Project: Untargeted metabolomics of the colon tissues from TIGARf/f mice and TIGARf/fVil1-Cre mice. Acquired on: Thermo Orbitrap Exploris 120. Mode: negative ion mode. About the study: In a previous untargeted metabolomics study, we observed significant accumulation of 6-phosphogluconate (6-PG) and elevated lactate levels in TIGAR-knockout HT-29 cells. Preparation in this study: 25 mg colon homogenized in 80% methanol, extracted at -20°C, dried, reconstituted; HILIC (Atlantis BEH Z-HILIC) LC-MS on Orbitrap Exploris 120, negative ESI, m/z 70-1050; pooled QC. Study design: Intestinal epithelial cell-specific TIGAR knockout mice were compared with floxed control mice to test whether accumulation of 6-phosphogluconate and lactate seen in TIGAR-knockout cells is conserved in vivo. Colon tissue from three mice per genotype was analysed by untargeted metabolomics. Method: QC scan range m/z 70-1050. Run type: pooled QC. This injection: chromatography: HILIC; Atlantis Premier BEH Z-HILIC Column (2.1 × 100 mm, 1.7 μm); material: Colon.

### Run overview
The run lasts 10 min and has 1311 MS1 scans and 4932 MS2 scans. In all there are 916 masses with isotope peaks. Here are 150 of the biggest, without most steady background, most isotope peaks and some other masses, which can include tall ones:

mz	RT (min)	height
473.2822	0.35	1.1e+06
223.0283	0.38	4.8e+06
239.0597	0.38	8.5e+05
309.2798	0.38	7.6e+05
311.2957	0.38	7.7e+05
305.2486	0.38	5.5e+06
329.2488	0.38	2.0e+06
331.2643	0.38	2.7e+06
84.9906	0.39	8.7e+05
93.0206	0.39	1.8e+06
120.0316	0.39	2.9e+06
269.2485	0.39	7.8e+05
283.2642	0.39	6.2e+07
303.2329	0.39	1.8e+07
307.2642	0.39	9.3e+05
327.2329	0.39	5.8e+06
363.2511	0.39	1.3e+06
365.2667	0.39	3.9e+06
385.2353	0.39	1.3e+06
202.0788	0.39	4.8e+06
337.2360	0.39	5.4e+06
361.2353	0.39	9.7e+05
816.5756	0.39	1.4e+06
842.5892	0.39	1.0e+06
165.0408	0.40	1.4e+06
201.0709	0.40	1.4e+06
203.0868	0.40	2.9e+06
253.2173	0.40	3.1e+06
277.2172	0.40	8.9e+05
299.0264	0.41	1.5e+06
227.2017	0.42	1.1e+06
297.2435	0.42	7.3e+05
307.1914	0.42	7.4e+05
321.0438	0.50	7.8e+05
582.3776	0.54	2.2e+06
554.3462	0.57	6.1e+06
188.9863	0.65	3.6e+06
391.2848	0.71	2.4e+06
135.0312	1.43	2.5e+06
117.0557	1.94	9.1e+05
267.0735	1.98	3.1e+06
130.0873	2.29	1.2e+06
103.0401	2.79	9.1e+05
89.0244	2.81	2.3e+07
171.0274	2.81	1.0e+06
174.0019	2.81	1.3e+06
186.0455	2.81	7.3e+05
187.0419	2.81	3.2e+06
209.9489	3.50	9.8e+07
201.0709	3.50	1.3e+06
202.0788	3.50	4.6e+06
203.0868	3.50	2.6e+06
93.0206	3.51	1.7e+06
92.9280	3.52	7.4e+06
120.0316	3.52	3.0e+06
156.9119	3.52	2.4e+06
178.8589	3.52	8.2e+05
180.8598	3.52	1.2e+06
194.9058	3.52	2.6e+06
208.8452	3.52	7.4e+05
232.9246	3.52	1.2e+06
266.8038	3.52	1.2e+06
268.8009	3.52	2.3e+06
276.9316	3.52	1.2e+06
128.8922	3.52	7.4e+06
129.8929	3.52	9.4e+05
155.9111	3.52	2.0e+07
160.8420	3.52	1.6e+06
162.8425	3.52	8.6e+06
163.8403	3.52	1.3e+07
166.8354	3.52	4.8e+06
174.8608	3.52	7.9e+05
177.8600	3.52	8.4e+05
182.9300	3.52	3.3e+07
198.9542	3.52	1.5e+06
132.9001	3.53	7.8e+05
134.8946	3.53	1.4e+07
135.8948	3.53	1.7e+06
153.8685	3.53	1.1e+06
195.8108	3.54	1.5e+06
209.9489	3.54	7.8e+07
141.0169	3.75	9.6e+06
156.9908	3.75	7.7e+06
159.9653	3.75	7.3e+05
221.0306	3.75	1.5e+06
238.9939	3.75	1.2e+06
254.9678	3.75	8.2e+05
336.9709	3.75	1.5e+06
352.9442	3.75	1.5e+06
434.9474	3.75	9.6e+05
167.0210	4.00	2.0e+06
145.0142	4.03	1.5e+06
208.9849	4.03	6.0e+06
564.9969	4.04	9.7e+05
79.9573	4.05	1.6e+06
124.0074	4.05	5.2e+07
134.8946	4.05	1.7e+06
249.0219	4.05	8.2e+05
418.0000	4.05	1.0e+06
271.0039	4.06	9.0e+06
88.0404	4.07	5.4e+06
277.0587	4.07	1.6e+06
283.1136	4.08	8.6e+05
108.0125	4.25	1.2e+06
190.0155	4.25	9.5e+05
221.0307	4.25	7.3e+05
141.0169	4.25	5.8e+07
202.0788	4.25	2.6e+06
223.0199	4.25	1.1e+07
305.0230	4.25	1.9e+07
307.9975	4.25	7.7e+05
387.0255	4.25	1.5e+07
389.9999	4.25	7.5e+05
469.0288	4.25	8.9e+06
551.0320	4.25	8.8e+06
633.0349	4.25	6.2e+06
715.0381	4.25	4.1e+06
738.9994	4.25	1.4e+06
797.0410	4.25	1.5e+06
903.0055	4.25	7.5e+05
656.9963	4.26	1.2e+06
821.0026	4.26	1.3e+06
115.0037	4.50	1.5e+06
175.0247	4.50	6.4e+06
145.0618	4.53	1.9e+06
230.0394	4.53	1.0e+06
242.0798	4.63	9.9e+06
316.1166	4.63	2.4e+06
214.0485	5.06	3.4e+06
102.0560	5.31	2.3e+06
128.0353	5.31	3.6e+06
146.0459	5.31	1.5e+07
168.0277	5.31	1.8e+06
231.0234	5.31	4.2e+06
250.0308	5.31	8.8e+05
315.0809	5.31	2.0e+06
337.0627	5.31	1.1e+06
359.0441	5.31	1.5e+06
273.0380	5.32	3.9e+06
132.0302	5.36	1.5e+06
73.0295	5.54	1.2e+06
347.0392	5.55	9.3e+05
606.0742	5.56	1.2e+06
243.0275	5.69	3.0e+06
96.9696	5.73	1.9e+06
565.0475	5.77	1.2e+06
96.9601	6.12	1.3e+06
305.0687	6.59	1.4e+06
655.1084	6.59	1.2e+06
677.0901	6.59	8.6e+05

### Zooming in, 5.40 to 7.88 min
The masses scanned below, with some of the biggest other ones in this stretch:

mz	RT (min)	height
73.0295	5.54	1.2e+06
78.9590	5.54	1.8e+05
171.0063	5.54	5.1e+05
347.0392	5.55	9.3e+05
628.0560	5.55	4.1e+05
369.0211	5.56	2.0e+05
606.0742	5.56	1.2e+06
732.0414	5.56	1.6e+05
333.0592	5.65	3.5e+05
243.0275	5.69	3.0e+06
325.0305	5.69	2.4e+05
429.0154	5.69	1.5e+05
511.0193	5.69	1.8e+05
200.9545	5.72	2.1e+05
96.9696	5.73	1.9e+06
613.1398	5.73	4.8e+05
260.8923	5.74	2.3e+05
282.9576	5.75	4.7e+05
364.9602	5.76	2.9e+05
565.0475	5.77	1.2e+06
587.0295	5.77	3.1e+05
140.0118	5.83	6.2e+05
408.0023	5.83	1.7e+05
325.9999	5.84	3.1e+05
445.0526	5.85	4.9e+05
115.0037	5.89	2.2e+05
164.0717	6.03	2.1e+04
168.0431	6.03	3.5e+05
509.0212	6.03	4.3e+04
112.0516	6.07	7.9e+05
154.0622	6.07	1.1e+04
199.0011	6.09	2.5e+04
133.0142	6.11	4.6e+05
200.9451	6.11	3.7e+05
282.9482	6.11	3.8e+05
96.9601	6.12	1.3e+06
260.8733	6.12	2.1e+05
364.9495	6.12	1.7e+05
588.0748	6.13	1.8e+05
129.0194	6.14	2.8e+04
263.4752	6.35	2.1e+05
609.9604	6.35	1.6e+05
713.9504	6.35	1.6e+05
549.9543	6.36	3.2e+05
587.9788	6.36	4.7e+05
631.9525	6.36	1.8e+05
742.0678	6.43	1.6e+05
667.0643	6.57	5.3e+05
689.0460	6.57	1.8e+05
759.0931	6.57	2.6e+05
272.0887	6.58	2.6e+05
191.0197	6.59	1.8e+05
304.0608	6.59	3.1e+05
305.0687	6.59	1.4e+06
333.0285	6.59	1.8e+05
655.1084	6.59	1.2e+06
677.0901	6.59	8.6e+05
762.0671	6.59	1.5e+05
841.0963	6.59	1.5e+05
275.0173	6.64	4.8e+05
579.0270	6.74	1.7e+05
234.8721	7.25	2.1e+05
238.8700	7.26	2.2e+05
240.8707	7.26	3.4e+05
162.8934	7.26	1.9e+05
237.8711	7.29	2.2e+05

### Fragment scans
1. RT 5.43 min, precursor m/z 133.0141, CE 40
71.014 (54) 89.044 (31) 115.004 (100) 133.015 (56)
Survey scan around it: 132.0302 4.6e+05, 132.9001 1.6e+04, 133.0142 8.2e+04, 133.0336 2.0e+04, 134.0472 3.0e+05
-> Ion formula C4H5O5-; adduct and structure open. Estimated probability 1.00.
Peaks: 71.014: C3H3O2- (loss of CH2O3); 115.004: C4H3O4- (loss of H2O); 133.015: precursor

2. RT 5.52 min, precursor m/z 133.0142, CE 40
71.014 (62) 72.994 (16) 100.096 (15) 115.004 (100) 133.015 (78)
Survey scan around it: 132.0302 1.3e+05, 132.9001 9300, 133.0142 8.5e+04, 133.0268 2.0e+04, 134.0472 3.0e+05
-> Ion formula C4H5O5-; adduct and structure open. Estimated probability 1.00.
Peaks: 71.014: C3H3O2- (loss of CH2O3); 72.994: C2HO3- (loss of C2H4O2); 115.004: C4H3O4- (loss of H2O); 133.015: precursor

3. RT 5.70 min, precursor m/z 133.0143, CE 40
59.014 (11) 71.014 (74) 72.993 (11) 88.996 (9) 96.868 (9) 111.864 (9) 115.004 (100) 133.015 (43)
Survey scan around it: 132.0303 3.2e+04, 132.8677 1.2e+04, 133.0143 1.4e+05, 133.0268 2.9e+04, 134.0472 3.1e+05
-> Ion formula C4H5O5-; adduct and structure open. Estimated probability 1.00.
Peaks: 59.014: C2H3O2- (loss of C2H2O3); 71.014: C3H3O2- (loss of CH2O3); 72.993: C2HO3- (loss of C2H4O2); 115.004: C4H3O4- (loss of H2O); 133.015: precursor

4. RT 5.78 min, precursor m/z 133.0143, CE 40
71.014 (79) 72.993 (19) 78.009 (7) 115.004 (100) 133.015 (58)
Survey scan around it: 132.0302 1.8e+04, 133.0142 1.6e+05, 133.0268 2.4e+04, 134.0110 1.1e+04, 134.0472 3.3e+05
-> Ion formula C4H5O5-; adduct and structure open. Estimated probability 1.00. Likely class: Hydroxy acids and derivatives.
Peaks: 71.014: C3H3O2- (loss of CH2O3); 72.993: C2HO3- (loss of C2H4O2); 115.004: C4H3O4- (loss of H2O); 133.015: precursor

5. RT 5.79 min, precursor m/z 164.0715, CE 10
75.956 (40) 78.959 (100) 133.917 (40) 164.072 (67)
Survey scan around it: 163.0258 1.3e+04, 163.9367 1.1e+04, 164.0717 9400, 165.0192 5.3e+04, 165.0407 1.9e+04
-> Best ion formula, uncertain: C9H10NO2-. Much of the strong signal is not assigned to this ion. The spectrum may be mixed.

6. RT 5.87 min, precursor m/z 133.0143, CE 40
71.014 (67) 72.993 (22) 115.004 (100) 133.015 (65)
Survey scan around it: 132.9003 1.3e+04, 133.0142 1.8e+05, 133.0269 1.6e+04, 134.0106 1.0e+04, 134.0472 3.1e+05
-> Ion formula C4H5O5-; adduct and structure open. Estimated probability 1.00. Likely class: Hydroxy acids and derivatives.
Peaks: 71.014: C3H3O2- (loss of CH2O3); 72.993: C2HO3- (loss of C2H4O2); 115.004: C4H3O4- (loss of H2O); 133.015: precursor

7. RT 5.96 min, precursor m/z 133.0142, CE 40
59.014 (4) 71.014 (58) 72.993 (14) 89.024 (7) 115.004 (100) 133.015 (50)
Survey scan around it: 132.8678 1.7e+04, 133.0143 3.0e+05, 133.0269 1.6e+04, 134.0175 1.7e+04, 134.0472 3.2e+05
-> Ion formula C4H5O5-; adduct and structure open. Estimated probability 1.00. Likely class: Hydroxy acids and derivatives.
Peaks: 59.014: C2H3O2- (loss of C2H2O3); 71.014: C3H3O2- (loss of CH2O3); 72.993: C2HO3- (loss of C2H4O2); 89.024: C3H5O3- (loss of CO2); 115.004: C4H3O4- (loss of H2O); 133.015: precursor

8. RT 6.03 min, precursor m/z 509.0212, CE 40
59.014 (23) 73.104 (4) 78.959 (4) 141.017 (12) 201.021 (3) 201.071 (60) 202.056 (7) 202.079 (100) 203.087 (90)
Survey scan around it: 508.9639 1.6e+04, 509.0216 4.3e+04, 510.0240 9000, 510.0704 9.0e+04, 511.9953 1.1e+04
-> Probably not a sample metabolite as such: copper adduct ion, CuC15H18N4O12-. Estimated probability 0.65.

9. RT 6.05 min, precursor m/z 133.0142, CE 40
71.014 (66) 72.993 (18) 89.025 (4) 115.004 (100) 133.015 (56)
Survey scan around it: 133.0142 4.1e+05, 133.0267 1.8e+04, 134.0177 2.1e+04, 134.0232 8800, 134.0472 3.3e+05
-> Ion formula C4H5O5-; adduct and structure open. Estimated probability 1.00. Likely class: Hydroxy acids and derivatives.
Peaks: 71.014: C3H3O2- (loss of CH2O3); 72.993: C2HO3- (loss of C2H4O2); 89.025: C3H5O3- (loss of CO2); 115.004: C4H3O4- (loss of H2O); 133.015: precursor

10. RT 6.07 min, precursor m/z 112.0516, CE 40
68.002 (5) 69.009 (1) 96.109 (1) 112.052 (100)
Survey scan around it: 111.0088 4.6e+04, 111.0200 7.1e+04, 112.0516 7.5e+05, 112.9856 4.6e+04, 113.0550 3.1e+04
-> Likely formula C4H7N3O ([M-H]-, ion C4H6N3O-). Estimated probability 0.94.
Peaks: 68.002: C2N2O-•; 69.009: C2HN2O- (loss of C2H5N); 112.052: precursor

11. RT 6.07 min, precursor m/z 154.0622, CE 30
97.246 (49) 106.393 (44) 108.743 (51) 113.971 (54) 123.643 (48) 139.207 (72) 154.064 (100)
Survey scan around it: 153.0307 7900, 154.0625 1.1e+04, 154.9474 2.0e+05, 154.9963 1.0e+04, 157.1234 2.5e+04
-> Ion formula C6H8N3O2-; adduct and structure open. A better scan would help confirm this. Much of the strong signal is not assigned to this ion.

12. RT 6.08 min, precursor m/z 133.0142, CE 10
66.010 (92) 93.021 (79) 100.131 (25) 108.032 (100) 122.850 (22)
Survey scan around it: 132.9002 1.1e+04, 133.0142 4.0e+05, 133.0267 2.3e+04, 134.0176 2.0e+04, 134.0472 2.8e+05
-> Best ion formula, uncertain: C4H5O5-.

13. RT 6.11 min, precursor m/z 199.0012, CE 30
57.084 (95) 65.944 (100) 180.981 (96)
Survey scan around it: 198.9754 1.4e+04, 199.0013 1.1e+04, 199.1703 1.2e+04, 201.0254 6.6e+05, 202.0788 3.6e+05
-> Best ion formula, uncertain: C4H8O7P-. Much of the strong signal is not assigned to this ion. The spectrum may be mixed.

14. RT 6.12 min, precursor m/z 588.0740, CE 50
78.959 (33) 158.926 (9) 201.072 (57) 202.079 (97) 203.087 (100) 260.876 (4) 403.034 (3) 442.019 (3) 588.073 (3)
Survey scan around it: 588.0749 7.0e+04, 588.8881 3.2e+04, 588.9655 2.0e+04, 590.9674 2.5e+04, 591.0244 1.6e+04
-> [M-H]- of C16H25N5O15P2; a weak lead is GDP-L-fucose, CC1OC(OP(=O)(O)OP(=O)(O)OCC2OC(n3cnc4c(=O)[nH]c(N)nc43)C(O)C2O)C(O)C(O)C1O or something close to it. Estimated probability 0.61. Likely class: Purine nucleotides.
Peaks: 78.959: O3P-; 588.073: precursor

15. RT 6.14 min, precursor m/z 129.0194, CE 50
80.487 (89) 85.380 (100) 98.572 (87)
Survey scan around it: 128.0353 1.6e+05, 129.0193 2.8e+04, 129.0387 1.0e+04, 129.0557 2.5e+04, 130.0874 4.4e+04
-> Best ion formula, uncertain: C5H5O4-. A better scan would help confirm this. Much of the strong signal is not assigned to this ion. The spectrum may be mixed.

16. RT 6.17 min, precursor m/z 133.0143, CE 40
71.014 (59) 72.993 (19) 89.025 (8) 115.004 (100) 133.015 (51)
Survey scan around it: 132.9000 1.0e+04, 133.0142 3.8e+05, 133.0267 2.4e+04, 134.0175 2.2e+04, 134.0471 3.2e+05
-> Ion formula C4H5O5-; adduct and structure open. Estimated probability 1.00.
Peaks: 71.014: C3H3O2- (loss of CH2O3); 72.993: C2HO3- (loss of C2H4O2); 89.025: C3H5O3- (loss of CO2); 115.004: C4H3O4- (loss of H2O); 133.015: precursor

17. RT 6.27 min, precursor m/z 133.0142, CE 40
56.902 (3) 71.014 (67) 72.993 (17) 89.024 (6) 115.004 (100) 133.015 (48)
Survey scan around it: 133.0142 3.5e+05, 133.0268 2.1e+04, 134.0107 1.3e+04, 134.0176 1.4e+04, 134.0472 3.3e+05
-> Ion formula C4H5O5-; adduct and structure open. Estimated probability 1.00.
Peaks: 71.014: C3H3O2- (loss of CH2O3); 72.993: C2HO3- (loss of C2H4O2); 89.024: C3H5O3- (loss of CO2); 115.004: C4H3O4- (loss of H2O); 133.015: precursor

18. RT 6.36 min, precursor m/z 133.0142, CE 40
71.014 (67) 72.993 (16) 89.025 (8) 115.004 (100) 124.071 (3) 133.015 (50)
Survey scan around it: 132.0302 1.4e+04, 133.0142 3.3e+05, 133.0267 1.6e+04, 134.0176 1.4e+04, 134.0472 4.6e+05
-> Ion formula C4H5O5-; adduct and structure open. Estimated probability 1.00. Likely class: Hydroxy acids and derivatives.
Peaks: 71.014: C3H3O2- (loss of CH2O3); 72.993: C2HO3- (loss of C2H4O2); 89.025: C3H5O3- (loss of CO2); 115.004: C4H3O4- (loss of H2O); 133.015: precursor

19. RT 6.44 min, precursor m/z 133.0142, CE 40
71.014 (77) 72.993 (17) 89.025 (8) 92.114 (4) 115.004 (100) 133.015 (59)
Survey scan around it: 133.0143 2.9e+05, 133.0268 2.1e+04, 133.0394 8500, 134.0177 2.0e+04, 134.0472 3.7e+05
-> Ion formula C4H5O5-; adduct and structure open. Estimated probability 1.00. Likely class: Hydroxy acids and derivatives.
Peaks: 71.014: C3H3O2- (loss of CH2O3); 72.993: C2HO3- (loss of C2H4O2); 89.025: C3H5O3- (loss of CO2); 115.004: C4H3O4- (loss of H2O); 133.015: precursor

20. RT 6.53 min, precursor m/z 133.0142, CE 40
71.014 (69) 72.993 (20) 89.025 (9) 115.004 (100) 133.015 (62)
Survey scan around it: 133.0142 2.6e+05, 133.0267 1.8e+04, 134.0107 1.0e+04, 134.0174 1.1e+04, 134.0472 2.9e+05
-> Ion formula C4H5O5-; adduct and structure open. Estimated probability 1.00. Likely class: Hydroxy acids and derivatives.
Peaks: 71.014: C3H3O2- (loss of CH2O3); 72.993: C2HO3- (loss of C2H4O2); 89.025: C3H5O3- (loss of CO2); 115.004: C4H3O4- (loss of H2O); 133.015: precursor

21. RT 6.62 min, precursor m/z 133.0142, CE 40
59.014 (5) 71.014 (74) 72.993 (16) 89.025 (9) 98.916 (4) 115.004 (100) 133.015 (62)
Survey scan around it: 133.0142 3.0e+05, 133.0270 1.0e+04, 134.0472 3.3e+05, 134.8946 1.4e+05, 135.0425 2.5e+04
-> Ion formula C4H5O5-; adduct and structure open. Estimated probability 1.00. Likely class: Hydroxy acids and derivatives.
Peaks: 59.014: C2H3O2- (loss of C2H2O3); 71.014: C3H3O2- (loss of CH2O3); 72.993: C2HO3- (loss of C2H4O2); 89.025: C3H5O3- (loss of CO2); 115.004: C4H3O4- (loss of H2O); 133.015: precursor

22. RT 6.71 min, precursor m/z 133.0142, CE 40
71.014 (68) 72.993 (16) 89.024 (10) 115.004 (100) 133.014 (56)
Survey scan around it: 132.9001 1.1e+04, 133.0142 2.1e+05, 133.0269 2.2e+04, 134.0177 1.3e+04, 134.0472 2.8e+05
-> Ion formula C4H5O5-; adduct and structure open. Estimated probability 1.00. Likely class: Hydroxy acids and derivatives.
Peaks: 71.014: C3H3O2- (loss of CH2O3); 72.993: C2HO3- (loss of C2H4O2); 89.024: C3H5O3- (loss of CO2); 115.004: C4H3O4- (loss of H2O); 133.014: precursor

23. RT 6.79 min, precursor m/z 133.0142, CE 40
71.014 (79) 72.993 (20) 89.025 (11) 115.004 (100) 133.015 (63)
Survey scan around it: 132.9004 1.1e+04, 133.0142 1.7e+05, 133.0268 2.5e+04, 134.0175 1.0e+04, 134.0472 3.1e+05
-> Ion formula C4H5O5-; adduct and structure open. Estimated probability 1.00. Likely class: Hydroxy acids and derivatives.
Peaks: 71.014: C3H3O2- (loss of CH2O3); 72.993: C2HO3- (loss of C2H4O2); 89.025: C3H5O3- (loss of CO2); 115.004: C4H3O4- (loss of H2O); 133.015: precursor

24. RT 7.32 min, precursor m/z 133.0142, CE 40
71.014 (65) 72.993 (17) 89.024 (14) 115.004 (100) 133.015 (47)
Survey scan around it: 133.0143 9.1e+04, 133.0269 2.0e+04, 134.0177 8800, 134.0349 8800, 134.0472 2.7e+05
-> Ion formula C4H5O5-; adduct and structure open. Estimated probability 1.00. Likely class: Hydroxy acids and derivatives.
Peaks: 71.014: C3H3O2- (loss of CH2O3); 72.993: C2HO3- (loss of C2H4O2); 89.024: C3H5O3- (loss of CO2); 115.004: C4H3O4- (loss of H2O); 133.015: precursor

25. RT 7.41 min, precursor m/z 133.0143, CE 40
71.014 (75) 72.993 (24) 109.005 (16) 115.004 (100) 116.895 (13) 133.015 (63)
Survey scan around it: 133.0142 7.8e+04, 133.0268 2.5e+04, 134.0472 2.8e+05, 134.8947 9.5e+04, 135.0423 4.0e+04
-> Ion formula C4H5O5-; adduct and structure open. Estimated probability 1.00.
Peaks: 71.014: C3H3O2- (loss of CH2O3); 72.993: C2HO3- (loss of C2H4O2); 115.004: C4H3O4- (loss of H2O); 133.015: precursor

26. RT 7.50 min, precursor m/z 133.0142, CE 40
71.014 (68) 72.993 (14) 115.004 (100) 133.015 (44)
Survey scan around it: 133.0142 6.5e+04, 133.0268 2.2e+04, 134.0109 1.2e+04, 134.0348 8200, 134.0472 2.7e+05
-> Ion formula C4H5O5-; adduct and structure open. Estimated probability 1.00. Likely class: Hydroxy acids and derivatives.
Peaks: 71.014: C3H3O2- (loss of CH2O3); 72.993: C2HO3- (loss of C2H4O2); 115.004: C4H3O4- (loss of H2O); 133.015: precursor

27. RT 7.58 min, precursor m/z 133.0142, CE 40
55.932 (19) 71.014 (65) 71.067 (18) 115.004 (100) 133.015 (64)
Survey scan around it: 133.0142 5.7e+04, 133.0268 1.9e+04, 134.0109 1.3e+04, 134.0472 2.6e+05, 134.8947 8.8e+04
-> Ion formula C4H5O5-; adduct and structure open. Estimated probability 1.00.
Peaks: 71.014: C3H3O2- (loss of CH2O3); 115.004: C4H3O4- (loss of H2O); 133.015: precursor

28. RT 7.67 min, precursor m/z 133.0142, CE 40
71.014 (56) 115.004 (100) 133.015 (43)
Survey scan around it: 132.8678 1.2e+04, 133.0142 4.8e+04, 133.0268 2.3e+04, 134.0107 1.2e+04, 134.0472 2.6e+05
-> Ion formula C4H5O5-; adduct and structure open. Estimated probability 1.00.
Peaks: 71.014: C3H3O2- (loss of CH2O3); 115.004: C4H3O4- (loss of H2O); 133.015: precursor

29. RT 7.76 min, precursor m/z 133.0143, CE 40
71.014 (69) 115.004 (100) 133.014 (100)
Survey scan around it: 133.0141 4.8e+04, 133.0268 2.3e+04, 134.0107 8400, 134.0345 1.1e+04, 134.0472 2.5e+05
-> Ion formula C4H5O5-; adduct and structure open. Estimated probability 1.00.
Peaks: 71.014: C3H3O2- (loss of CH2O3); 115.004: C4H3O4- (loss of H2O); 133.014: precursor

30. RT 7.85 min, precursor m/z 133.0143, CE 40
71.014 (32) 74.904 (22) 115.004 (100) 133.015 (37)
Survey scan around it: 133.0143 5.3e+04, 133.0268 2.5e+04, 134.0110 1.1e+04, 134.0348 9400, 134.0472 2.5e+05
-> Ion formula C4H5O5-; adduct and structure open. Estimated probability 1.00.
Peaks: 71.014: C3H3O2- (loss of CH2O3); 115.004: C4H3O4- (loss of H2O); 133.015: precursor

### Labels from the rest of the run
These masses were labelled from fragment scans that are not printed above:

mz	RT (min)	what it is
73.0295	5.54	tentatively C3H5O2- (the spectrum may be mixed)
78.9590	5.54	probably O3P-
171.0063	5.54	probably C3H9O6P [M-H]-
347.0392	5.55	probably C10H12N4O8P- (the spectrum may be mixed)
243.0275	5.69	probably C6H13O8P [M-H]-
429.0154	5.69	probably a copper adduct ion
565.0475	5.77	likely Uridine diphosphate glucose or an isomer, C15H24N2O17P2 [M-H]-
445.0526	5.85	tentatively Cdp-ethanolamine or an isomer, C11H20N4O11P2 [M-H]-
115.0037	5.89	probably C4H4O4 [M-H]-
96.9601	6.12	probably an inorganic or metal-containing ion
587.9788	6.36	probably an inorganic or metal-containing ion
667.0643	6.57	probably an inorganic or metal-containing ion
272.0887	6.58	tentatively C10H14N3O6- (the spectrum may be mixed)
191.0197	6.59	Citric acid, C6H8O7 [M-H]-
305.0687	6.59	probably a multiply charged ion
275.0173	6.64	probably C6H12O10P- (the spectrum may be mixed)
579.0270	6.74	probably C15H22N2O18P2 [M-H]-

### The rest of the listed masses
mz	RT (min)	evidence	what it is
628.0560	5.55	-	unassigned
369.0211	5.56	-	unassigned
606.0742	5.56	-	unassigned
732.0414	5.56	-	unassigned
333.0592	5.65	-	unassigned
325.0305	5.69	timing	probably [M-H+CH3COONa]- of the molecule that gives 243.0275 (C6H13O8P)
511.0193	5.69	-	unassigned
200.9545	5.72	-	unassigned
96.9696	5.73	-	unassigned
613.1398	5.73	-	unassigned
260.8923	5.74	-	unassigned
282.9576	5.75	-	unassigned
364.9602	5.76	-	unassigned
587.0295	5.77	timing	probably [M+Na-2H]- of the molecule that gives 565.0475 (likely Uridine diphosphate glucose or an isomer)
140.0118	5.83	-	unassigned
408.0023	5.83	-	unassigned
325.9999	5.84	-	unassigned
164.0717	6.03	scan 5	tentatively C9H10NO2- (the spectrum may be mixed)
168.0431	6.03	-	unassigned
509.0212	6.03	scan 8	probably a copper adduct ion
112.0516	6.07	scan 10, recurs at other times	probably C4H7N3O [M-H]- (perhaps background, or a peak's tail)
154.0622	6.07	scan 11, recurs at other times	probably C6H8N3O2- (the spectrum may be mixed) (perhaps background, or a peak's tail)
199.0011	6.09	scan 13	tentatively C4H8O7P- (the spectrum may be mixed)
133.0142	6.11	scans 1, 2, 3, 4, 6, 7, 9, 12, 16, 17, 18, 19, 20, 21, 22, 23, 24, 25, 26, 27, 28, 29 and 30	C4H5O5-
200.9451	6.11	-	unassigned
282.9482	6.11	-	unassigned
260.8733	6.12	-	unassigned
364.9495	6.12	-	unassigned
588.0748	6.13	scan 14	tentatively GDP-L-fucose or an isomer, C16H25N5O15P2 [M-H]-
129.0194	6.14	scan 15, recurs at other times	tentatively C5H5O4- (the spectrum may be mixed) (perhaps background, or a peak's tail)
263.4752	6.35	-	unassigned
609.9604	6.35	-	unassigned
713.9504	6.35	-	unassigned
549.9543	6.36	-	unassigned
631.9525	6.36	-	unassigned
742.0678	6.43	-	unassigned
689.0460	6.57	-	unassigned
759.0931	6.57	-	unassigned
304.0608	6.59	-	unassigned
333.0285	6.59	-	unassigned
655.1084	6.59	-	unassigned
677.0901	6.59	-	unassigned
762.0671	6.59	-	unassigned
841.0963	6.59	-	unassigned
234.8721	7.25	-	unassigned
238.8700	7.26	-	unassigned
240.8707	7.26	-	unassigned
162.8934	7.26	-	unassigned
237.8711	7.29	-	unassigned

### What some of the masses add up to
- At 5.69 min, 2 masses probably come from one molecule, C6H13O8P: 243.0275 [M-H]- and 325.0305 [M-H+CH3COONa]-.
- At 5.77 min, 2 masses probably come from one molecule, likely Uridine diphosphate glucose or an isomer (C15H24N2O17P2): 565.0475 [M-H]- and 587.0295 [M+Na-2H]-.